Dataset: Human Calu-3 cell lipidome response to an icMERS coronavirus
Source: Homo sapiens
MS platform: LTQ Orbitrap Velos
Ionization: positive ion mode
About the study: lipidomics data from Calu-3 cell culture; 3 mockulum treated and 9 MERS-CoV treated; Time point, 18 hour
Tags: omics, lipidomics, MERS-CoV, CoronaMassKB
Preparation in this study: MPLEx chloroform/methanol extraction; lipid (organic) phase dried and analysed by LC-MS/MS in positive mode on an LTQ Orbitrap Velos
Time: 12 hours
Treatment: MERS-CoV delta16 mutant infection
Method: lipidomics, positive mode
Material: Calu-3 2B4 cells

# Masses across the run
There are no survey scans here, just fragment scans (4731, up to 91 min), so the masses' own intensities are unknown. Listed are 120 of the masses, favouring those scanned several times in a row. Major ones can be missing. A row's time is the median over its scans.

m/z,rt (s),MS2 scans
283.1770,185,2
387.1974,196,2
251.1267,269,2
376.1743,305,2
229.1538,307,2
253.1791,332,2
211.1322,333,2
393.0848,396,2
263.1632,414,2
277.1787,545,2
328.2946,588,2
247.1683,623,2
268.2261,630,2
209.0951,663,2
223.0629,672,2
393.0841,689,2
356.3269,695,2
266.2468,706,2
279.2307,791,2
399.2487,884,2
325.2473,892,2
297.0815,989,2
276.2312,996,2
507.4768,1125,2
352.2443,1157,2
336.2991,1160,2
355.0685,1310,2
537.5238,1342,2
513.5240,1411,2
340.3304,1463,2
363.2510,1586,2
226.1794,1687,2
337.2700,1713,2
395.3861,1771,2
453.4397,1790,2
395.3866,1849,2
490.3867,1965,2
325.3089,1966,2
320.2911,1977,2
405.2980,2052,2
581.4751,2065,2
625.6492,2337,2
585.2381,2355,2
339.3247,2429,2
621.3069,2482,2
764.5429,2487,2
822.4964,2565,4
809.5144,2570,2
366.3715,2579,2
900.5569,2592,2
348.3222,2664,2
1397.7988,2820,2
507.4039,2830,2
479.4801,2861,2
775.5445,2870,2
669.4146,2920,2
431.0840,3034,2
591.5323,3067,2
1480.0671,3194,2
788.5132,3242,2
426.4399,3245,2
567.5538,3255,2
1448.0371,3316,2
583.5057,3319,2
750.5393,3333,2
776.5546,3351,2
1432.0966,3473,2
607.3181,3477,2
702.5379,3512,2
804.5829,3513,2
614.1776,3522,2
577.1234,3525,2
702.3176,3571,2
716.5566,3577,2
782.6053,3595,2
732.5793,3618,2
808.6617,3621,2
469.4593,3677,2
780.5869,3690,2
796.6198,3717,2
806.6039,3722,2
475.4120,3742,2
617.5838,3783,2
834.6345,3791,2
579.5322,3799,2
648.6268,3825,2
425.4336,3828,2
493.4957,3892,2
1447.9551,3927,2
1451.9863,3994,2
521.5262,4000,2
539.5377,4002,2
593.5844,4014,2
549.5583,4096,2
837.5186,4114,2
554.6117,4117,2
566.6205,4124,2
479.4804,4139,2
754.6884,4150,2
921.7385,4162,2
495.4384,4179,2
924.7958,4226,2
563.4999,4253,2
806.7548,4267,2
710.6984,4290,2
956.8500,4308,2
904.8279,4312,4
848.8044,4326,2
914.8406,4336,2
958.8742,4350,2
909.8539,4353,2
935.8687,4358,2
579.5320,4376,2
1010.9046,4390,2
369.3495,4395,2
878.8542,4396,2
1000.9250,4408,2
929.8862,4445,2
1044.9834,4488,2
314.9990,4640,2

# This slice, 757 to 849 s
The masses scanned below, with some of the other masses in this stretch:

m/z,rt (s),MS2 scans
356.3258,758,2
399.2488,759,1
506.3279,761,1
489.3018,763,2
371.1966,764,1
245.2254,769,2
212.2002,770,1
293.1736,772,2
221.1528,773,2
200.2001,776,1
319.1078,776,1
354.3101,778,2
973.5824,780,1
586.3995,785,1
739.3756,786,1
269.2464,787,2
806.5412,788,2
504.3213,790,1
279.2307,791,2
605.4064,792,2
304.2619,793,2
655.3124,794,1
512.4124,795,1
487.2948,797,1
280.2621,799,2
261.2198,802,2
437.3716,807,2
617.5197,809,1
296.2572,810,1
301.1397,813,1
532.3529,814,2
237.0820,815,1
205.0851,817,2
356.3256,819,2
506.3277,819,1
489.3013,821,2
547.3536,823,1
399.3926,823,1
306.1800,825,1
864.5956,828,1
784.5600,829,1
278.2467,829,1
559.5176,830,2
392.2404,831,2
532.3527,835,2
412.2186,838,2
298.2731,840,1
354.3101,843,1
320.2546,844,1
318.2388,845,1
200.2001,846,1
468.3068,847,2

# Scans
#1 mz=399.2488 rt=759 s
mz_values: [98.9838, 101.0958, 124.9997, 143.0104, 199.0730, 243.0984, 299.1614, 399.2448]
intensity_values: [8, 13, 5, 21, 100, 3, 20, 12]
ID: Level 2: Tri(butoxyethyl)phosphate | C18H39O7P | [M+H]+ | CCCCOCCOP(=O)(OCCOCCCC)OCCOCCCC.
Peak formulas, by exact mass: 98.9838 H4O4P+; 101.0958 C6H13O+ from *CCOCCCC; 124.9997 C2H6O4P+; 143.0104 C2H8O5P+; 199.0730 C6H16O5P+; 243.0984 C8H20O6P+; 299.1614 C12H28O6P+ from *OP(=O)(OCCOCCCC)OCCOCCCC

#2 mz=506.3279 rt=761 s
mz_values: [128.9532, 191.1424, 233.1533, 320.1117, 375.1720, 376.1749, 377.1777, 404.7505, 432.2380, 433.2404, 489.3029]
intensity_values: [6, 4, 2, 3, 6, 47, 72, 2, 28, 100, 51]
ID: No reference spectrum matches. Candidate ion formulas, none certain: C23H49NNaO9+ 0.13. Losses from the precursor: NH3 to 489.3029.

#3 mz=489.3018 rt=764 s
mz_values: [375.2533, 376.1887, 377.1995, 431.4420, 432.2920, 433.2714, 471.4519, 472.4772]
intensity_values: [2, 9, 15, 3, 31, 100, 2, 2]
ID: Best ion formula, uncertain: C29H44O4P+. The selected precursor is its M+2 isotope peak.

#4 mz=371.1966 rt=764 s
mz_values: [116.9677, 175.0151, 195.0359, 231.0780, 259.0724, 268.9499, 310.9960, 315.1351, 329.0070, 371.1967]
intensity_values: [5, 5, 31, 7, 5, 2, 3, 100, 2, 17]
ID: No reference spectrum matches. Candidate ion formulas, none certain: C19H32O5P+ 0.38. Losses from the precursor: C4H8 to 315.1351.

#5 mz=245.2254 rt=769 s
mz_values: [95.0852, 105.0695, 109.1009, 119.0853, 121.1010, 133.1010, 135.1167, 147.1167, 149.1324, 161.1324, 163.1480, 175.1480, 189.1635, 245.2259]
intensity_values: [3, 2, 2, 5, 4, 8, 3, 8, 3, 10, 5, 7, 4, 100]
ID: Ion formula C18H29+; adduct and structure open. Confidence 1.00.
Peak formulas, by exact mass: 95.0852 C7H11+; 105.0695 C8H9+; 109.1009 C8H13+; 119.0853 C9H11+; 121.1010 C9H13+; 133.1010 C10H13+; 135.1167 C10H15+; 147.1167 C11H15+ (loss of C7H14); 149.1324 C11H17+ (loss of C7H12); 161.1324 C12H17+ (loss of C6H12); 163.1480 C12H19+ (loss of C6H10); 175.1480 C13H19+ (loss of C5H10); 189.1635 C14H21+ (loss of C4H8); 245.2259 C18H29+ precursor

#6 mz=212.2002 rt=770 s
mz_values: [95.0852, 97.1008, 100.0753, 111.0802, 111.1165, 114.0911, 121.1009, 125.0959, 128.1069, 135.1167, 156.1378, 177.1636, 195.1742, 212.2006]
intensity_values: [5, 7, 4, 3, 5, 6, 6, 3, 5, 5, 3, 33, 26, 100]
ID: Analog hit: delta-Tridecalactone | CCCCCCCCC1CCCC(=O)O1 | [M+H]+ | delta -0.9840 | +HN -O. Likely C13H25NO, observed as [M+H]+. Reads as O replaced by NH (such as acid to amide). Treat the relationship as a lead only.
Peak formulas, by exact mass: 95.0852 C7H11+; 97.1008 C7H13+; 100.0753 C5H10NO+; 111.1165 C8H15+; 114.0911 C6H12NO+ (loss of C7H14); 125.0959 C8H13O+ (loss of C5H13N); 128.1069 C7H14NO+ (loss of C6H12); 135.1167 C10H15+; 156.1378 C9H18NO+ (loss of C4H8); 177.1636 C13H21+ (loss of H2O + NH3); 195.1742 C13H23O+ (loss of NH3); 212.2006 C13H26NO+ precursor

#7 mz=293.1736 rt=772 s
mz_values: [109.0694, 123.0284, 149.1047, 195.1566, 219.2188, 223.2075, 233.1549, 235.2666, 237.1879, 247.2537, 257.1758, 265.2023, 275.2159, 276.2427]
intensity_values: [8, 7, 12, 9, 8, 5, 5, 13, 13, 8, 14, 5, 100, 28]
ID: Best ion formula, uncertain: C17H25O4+. This scan alone may not settle the call. Some main peaks are unassigned, so the spectrum may be mixed.

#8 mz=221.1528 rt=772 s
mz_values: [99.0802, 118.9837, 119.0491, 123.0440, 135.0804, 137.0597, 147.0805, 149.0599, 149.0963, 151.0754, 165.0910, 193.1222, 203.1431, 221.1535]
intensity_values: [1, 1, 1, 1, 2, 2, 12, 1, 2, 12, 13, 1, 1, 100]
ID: Ion formula C14H21O2+; adduct and structure open. Confidence 1.00.
Peak formulas, by exact mass: 99.0802 C6H11O+; 119.0491 C8H7O+; 123.0440 C7H7O2+ (loss of C7H14); 135.0804 C9H11O+ (loss of C5H10O); 137.0597 C8H9O2+ (loss of C6H12); 147.0805 C10H11O+ (loss of C4H10O); 149.0599 C9H9O2+ (loss of C5H12); 149.0963 C10H13O+ (loss of C4H8O); 151.0754 C9H11O2+ (loss of C5H10); 165.0910 C10H13O2+ (loss of C4H8); 193.1222 C12H17O2+ (loss of C2H4); 203.1431 C14H19O+ (loss of H2O); 221.1535 C14H21O2+ precursor

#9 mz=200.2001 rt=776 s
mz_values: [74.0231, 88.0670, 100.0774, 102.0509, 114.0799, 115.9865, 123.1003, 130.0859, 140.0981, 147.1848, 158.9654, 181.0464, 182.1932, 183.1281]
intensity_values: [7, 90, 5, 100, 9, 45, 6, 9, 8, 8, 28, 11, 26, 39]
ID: Best ion formula, uncertain: C12H26NO+. Some main peaks are unassigned, so the spectrum may be mixed.

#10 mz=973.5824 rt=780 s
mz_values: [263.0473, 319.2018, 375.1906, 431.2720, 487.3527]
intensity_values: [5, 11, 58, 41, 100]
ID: Ion C58H87O8P2+, likely [2M+H]+ of C29H43O4P; structure open. Another ion of the same compound would help confirm this. Confidence 0.77.
Peak formulas, by exact mass: 263.0473 C13H12O4P+; 319.2018 C16H32O4P+; 487.3527 C27H52O5P+

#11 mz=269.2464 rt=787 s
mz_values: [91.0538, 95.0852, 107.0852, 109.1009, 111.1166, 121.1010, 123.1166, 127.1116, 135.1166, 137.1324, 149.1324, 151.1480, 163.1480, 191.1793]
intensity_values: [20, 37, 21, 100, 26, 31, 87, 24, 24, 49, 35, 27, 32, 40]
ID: Ion C17H33O2+, likely [M+H]+ of C17H32O2; structure open. Confidence 0.85.
Peak formulas, by exact mass: 91.0538 C7H7+; 95.0852 C7H11+; 107.0852 C8H11+; 109.1009 C8H13+; 111.1166 C8H15+; 121.1010 C9H13+; 123.1166 C9H15+; 127.1116 C8H15O+; 135.1166 C10H15+; 137.1324 C10H17+; 151.1480 C11H19+; 191.1793 C14H23+

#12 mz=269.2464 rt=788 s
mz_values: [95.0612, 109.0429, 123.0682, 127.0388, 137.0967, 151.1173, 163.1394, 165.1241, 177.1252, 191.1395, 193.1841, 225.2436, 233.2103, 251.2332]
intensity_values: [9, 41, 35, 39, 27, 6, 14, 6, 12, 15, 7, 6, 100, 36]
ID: Ion formula C17H33O2+; adduct and structure open. This scan alone may not settle the call. Some main peaks are unassigned, so the spectrum may be mixed.

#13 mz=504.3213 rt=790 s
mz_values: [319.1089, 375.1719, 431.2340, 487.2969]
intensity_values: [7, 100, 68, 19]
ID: Best ion formula, uncertain: C29H47NO4P+. Confidence 0.59.
Structure candidates for C29H43O4P [M+NH4]+, most likely first: CC(C)(C)c1cc2c(c(C(C)(C)C)c1)OP(=O)(O)Oc1c(cc(C(C)(C)C)cc1C(C)(C)C)C2, p=0.47; other, p=0.53
Peak formulas, by exact mass: 319.1089 C17H20O4P+; 375.1719 C21H28O4P+; 431.2340 C25H36O4P+ (loss of C4H11N); 487.2969 C29H44O4P+ (loss of NH3)

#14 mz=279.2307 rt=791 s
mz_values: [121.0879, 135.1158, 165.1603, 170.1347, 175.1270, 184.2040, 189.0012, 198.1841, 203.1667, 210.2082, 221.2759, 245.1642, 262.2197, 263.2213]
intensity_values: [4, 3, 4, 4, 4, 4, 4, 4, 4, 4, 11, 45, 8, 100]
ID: Best ion formula, uncertain: C18H31O2+. This scan alone may not settle the call. Some main peaks are unassigned, so the spectrum may be mixed.

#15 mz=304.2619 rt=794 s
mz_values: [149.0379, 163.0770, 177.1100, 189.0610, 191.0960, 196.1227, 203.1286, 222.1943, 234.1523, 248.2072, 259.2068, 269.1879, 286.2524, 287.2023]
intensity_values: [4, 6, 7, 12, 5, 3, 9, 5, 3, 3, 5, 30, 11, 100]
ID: Best ion formula, uncertain: C20H34NO+. Some main peaks are unassigned, so the spectrum may be mixed.

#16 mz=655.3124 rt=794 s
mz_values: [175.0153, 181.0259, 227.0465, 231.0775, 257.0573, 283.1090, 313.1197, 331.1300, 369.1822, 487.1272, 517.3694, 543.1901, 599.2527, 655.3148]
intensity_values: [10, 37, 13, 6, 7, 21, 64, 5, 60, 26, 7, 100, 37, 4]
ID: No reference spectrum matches. Candidate ion formulas, none certain: C40H44N2NaO5+ 0.31. Losses from the precursor: C4H8 to 599.2527.

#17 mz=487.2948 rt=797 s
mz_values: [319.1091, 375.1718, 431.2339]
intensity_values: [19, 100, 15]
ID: [M+H]+ of C29H43O4P; best candidate, uncertain: CC(C)(C)c1cc2c(c(C(C)(C)C)c1)OP(=O)(O)Oc1c(cc(C(C)(C)C)cc1C(C)(C)C)C2. Confidence 0.54.
Structure candidates for C29H43O4P [M+H]+, most likely first: CC(C)(C)c1cc2c(c(C(C)(C)C)c1)OP(=O)(O)Oc1c(cc(C(C)(C)C)cc1C(C)(C)C)C2, p=0.54; CC(C)(C)c1ccc2c(C(C)(C)C)c1Cc1c(C(C)(C)C)ccc(c1C(C)(C)C)OP(=O)(O)O2, p=0.04; COP1(=O)Oc2c(cc(C(C)(C)C)cc2C(C)(C)C)-c2cc(C(C)(C)C)cc(C(C)(C)C)c2O1, p=0.04; CC(C)(C)c1cc2c(c(C(C)(C)C)c1)Cc1c(cc(C(C)(C)C)cc1C(C)(C)C)OP(=O)(O)O2, p=0.04; other, p=0.34
Peak formulas, by exact mass: 319.1091 C17H20O4P+; 375.1718 C21H28O4P+; 431.2339 C25H36O4P+ (loss of C4H8)

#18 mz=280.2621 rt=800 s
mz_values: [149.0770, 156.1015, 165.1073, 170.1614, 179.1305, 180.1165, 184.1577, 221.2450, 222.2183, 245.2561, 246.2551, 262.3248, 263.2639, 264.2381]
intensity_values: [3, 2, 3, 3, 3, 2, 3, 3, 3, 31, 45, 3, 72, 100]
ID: Ion formula C18H34NO+; adduct and structure open. This scan alone may not settle the call. Some main peaks are unassigned, so the spectrum may be mixed.

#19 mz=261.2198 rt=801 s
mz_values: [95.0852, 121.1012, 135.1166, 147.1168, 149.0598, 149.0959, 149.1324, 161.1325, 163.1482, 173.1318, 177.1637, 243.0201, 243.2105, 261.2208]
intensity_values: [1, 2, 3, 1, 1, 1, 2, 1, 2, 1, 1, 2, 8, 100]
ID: Ion formula C18H29O+; adduct and structure open. Confidence 1.00.
Peak formulas, by exact mass: 95.0852 C7H11+; 121.1012 C9H13+; 135.1166 C10H15+; 147.1168 C11H15+; 149.0959 C10H13O+; 149.1324 C11H17+; 161.1325 C12H17+; 163.1482 C12H19+ (loss of C6H10O); 173.1318 C13H17+ (loss of C5H12O); 177.1637 C13H21+ (loss of C5H8O); 243.2105 C18H27+ (loss of H2O); 261.2208 C18H29O+ precursor

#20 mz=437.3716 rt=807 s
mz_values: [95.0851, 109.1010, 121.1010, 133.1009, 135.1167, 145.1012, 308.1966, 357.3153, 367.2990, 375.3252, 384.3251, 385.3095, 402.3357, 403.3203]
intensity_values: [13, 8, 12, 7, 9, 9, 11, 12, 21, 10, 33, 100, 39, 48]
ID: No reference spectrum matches. Candidate ion formulas, none certain: C26H49N2O3+ 0.48. Losses from the precursor: H2O + NH3 to 402.3357. By mass alone: 145.1012 C11H13+, 135.1167 C10H15+, 133.1009 C10H13+, 121.1010 C9H13+, 109.1010 C8H13+, 95.0851 C7H11+.

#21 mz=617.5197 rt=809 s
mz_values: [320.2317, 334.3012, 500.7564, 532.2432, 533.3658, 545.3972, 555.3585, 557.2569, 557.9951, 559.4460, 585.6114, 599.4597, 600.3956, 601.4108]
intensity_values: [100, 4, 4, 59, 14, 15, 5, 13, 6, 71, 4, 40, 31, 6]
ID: Best ion formula, uncertain: C36H70N2NaO4+. Another ion of the same compound would help confirm this.

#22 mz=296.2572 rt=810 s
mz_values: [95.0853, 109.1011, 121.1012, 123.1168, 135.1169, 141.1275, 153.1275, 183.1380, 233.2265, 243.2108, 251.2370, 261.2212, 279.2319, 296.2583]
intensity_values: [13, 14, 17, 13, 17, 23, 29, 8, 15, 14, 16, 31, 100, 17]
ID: Ion formula C18H34NO2+; adduct and structure open. Confidence 0.99.
Peak formulas, by exact mass: 95.0853 C7H11+; 109.1011 C8H13+; 121.1012 C9H13+; 123.1168 C9H15+; 135.1169 C10H15+; 141.1275 C9H17O+; 153.1275 C10H17O+; 183.1380 C11H19O2+; 233.2265 C17H29+ (loss of CH5NO2); 243.2108 C18H27+ (loss of 2 H2O + NH3); 251.2370 C17H31O+ (loss of CH3NO); 261.2212 C18H29O+ (loss of H2O + NH3); 279.2319 C18H31O2+ (loss of NH3); 296.2583 C18H34NO2+ precursor

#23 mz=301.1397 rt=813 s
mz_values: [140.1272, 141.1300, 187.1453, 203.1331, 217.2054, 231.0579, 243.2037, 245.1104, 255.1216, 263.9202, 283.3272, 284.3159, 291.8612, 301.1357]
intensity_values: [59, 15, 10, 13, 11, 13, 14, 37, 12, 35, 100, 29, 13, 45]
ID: Best ion formula, uncertain: C16H22NaO4+. Some main peaks are unassigned, so the spectrum may be mixed.

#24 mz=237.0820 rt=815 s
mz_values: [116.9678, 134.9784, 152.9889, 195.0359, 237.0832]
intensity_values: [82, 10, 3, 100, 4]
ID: Reads as inorganic or metal-containing ion. Confidence 0.93.

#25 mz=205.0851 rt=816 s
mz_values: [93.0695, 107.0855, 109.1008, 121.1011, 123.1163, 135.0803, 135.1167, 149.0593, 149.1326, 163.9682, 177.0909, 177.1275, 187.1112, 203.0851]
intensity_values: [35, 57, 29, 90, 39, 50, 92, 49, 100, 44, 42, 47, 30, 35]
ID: Best ion formula, uncertain: C12H13O3+.

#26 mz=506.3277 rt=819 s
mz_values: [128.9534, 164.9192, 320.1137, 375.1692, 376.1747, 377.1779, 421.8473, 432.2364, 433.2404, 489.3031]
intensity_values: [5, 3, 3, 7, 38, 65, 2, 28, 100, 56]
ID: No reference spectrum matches. Candidate ion formulas, none certain: C29H48NO4S+ 0.48; C23H49NNaO9+ 0.10; C32H45ClN3+ 0.10. Losses from the precursor: NH3 to 489.3031.

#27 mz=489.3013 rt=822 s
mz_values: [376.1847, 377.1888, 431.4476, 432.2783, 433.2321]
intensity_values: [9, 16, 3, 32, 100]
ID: Best ion formula, uncertain: C29H44O4P+. The selected precursor is its M+2 isotope peak.

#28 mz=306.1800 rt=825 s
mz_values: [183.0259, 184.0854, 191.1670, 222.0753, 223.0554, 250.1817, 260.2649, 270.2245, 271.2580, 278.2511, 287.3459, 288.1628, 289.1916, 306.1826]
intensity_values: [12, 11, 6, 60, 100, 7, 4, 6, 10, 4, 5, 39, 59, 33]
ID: Best ion formula, uncertain: C16H24N3O3+. This scan alone may not settle the call. Some main peaks are unassigned, so the spectrum may be mixed.

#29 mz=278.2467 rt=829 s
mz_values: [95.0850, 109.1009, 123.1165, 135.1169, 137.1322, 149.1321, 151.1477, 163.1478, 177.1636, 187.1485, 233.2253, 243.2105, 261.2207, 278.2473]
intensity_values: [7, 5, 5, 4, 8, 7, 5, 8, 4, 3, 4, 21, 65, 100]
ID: Ion formula C18H32NO+; adduct and structure open. Confidence 0.98.
Peak formulas, by exact mass: 95.0850 C7H11+; 109.1009 C8H13+; 123.1165 C9H15+; 135.1169 C10H15+; 137.1322 C10H17+; 149.1321 C11H17+; 151.1477 C11H19+; 163.1478 C12H19+; 177.1636 C13H21+; 233.2253 C17H29+ (loss of CH3NO); 243.2105 C18H27+ (loss of H2O + NH3); 261.2207 C18H29O+ (loss of NH3); 278.2473 C18H32NO+ precursor

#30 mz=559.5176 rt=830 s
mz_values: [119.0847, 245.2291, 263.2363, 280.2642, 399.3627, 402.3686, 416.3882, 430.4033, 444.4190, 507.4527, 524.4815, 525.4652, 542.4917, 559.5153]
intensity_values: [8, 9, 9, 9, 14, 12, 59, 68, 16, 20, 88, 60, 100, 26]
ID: Best ion formula, uncertain: C36H67N2O2+. Confidence 0.81.
Peak formulas, by exact mass: 119.0847 C9H11+; 263.2363 C18H31O+; 280.2642 C18H34NO+; 399.3627 C28H47O+; 416.3882 C28H50NO+; 430.4033 C29H52NO+; 444.4190 C30H54NO+; 524.4815 C36H62NO+ (loss of H2O + NH3); 542.4917 C36H64NO2+ (loss of NH3); 559.5153 C36H67N2O2+ precursor

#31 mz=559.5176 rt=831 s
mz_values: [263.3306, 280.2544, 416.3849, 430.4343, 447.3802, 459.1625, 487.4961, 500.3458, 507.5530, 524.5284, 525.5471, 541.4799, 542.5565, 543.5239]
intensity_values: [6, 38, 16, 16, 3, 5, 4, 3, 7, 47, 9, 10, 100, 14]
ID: Best ion formula, uncertain: C36H67N2O2+. This scan alone may not settle the call. Some main peaks are unassigned, so the spectrum may be mixed.

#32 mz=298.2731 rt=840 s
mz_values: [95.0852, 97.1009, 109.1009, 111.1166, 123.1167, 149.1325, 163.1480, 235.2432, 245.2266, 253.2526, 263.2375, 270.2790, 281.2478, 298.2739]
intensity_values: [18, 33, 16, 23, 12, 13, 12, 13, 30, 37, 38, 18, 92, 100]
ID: Ion formula C18H36NO2+; adduct and structure open. Confidence 0.98.
Structure candidates for C18H35NO2 [M+H]+, most likely first: 10-oxooctadecanamide, CCCCCCCCC(=O)CCCCCCCCC(N)=O, p=0.42; 8-(3-octyloxiran-2-yl)octanamide, CCCCCCCCC1OC1CCCCCCCC(N)=O, p=0.08; other, p=0.50
Peak formulas, by exact mass: 95.0852 C7H11+; 97.1009 C7H13+; 109.1009 C8H13+; 111.1166 C8H15+; 123.1167 C9H15+; 149.1325 C11H17+; 163.1480 C12H19+; 245.2266 C18H29+ (loss of 2 H2O + NH3); 253.2526 C17H33O+ (loss of CH3NO); 263.2375 C18H31O+ (loss of H2O + NH3); 270.2790 C17H36NO+ (loss of CO); 281.2478 C18H33O2+ (loss of NH3); 298.2739 C18H36NO2+ precursor

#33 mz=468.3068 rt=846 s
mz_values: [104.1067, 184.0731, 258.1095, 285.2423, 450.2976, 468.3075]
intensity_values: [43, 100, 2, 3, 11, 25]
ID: lysophosphatidylcholine; LPC 14:0; C22H46NO7P; [M+H]+.
Peak formulas, by exact mass: 104.1067 C5H14NO+; 184.0731 C5H15NO4P+; 450.2976 C22H45NO6P+ (loss of H2O); 468.3075 C22H47NO7P+ precursor

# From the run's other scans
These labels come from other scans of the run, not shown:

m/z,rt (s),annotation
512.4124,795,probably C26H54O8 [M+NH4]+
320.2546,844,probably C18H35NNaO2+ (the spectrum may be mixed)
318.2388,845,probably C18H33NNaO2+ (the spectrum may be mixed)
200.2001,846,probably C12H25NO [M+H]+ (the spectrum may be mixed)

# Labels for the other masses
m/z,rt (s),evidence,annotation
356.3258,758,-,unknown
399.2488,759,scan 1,"putatively Tri(butoxyethyl)phosphate, C18H39O7P [M+H]+, usually a lab contaminant"
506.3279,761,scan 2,unknown
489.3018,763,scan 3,perhaps an isotope peak of C29H44O4P+
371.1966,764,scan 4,unknown
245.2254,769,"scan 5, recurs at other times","C18H29+ (perhaps background, or a peak's tail)"
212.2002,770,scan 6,probably C13H25NO [M+H]+
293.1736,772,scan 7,tentatively C17H25O4+ (the spectrum may be mixed)
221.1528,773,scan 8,C14H21O2+
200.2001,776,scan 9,tentatively C12H26NO+ (the spectrum may be mixed)
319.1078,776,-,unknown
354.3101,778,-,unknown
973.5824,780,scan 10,probably C29H43O4P [2M+H]+
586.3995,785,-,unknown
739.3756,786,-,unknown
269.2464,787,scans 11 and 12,probably C17H32O2 [M+H]+
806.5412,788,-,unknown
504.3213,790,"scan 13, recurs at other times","tentatively C29H47NO4P+ (perhaps background, or a peak's tail)"
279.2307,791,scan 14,tentatively C18H31O2+ (the spectrum may be mixed)
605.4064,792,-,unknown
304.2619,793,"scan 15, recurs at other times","tentatively C20H34NO+ (the spectrum may be mixed) (perhaps background, or a peak's tail)"
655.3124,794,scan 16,unknown
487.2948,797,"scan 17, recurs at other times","tentatively CC(C)(C)c1cc2c(c(C(C)(C)C)c1)OP(=O)(O)Oc1c(cc(C(C)(C)C)cc1C(C)(C)C)C2, C29H43O4P [M+H]+, usually a lab contaminant (perhaps background, or a peak's tail)"
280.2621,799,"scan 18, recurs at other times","probably C18H34NO+ (the spectrum may be mixed) (perhaps background, or a peak's tail)"
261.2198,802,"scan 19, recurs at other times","C18H29O+ (perhaps background, or a peak's tail)"
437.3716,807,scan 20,unknown
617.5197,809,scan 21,tentatively C36H70N2NaO4+
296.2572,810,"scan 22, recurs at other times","C18H34NO2+ (perhaps background, or a peak's tail)"
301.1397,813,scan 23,tentatively C16H22NaO4+ (the spectrum may be mixed)
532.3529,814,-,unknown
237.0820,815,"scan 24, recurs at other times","probably an inorganic or metal-containing ion (perhaps background, or a peak's tail)"
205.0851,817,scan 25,tentatively C12H13O3+
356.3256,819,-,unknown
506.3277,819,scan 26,unknown
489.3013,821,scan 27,perhaps an isotope peak of C29H44O4P+
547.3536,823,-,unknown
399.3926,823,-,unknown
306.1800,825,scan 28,tentatively C16H24N3O3+ (the spectrum may be mixed)
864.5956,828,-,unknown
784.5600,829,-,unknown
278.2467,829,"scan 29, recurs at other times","C18H32NO+ (perhaps background, or a peak's tail)"
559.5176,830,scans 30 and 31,tentatively C36H67N2O2+
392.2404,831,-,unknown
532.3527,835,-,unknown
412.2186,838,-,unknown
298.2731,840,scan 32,C18H36NO2+
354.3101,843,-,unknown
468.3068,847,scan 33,"LPC 14:0, C22H46NO7P [M+H]+"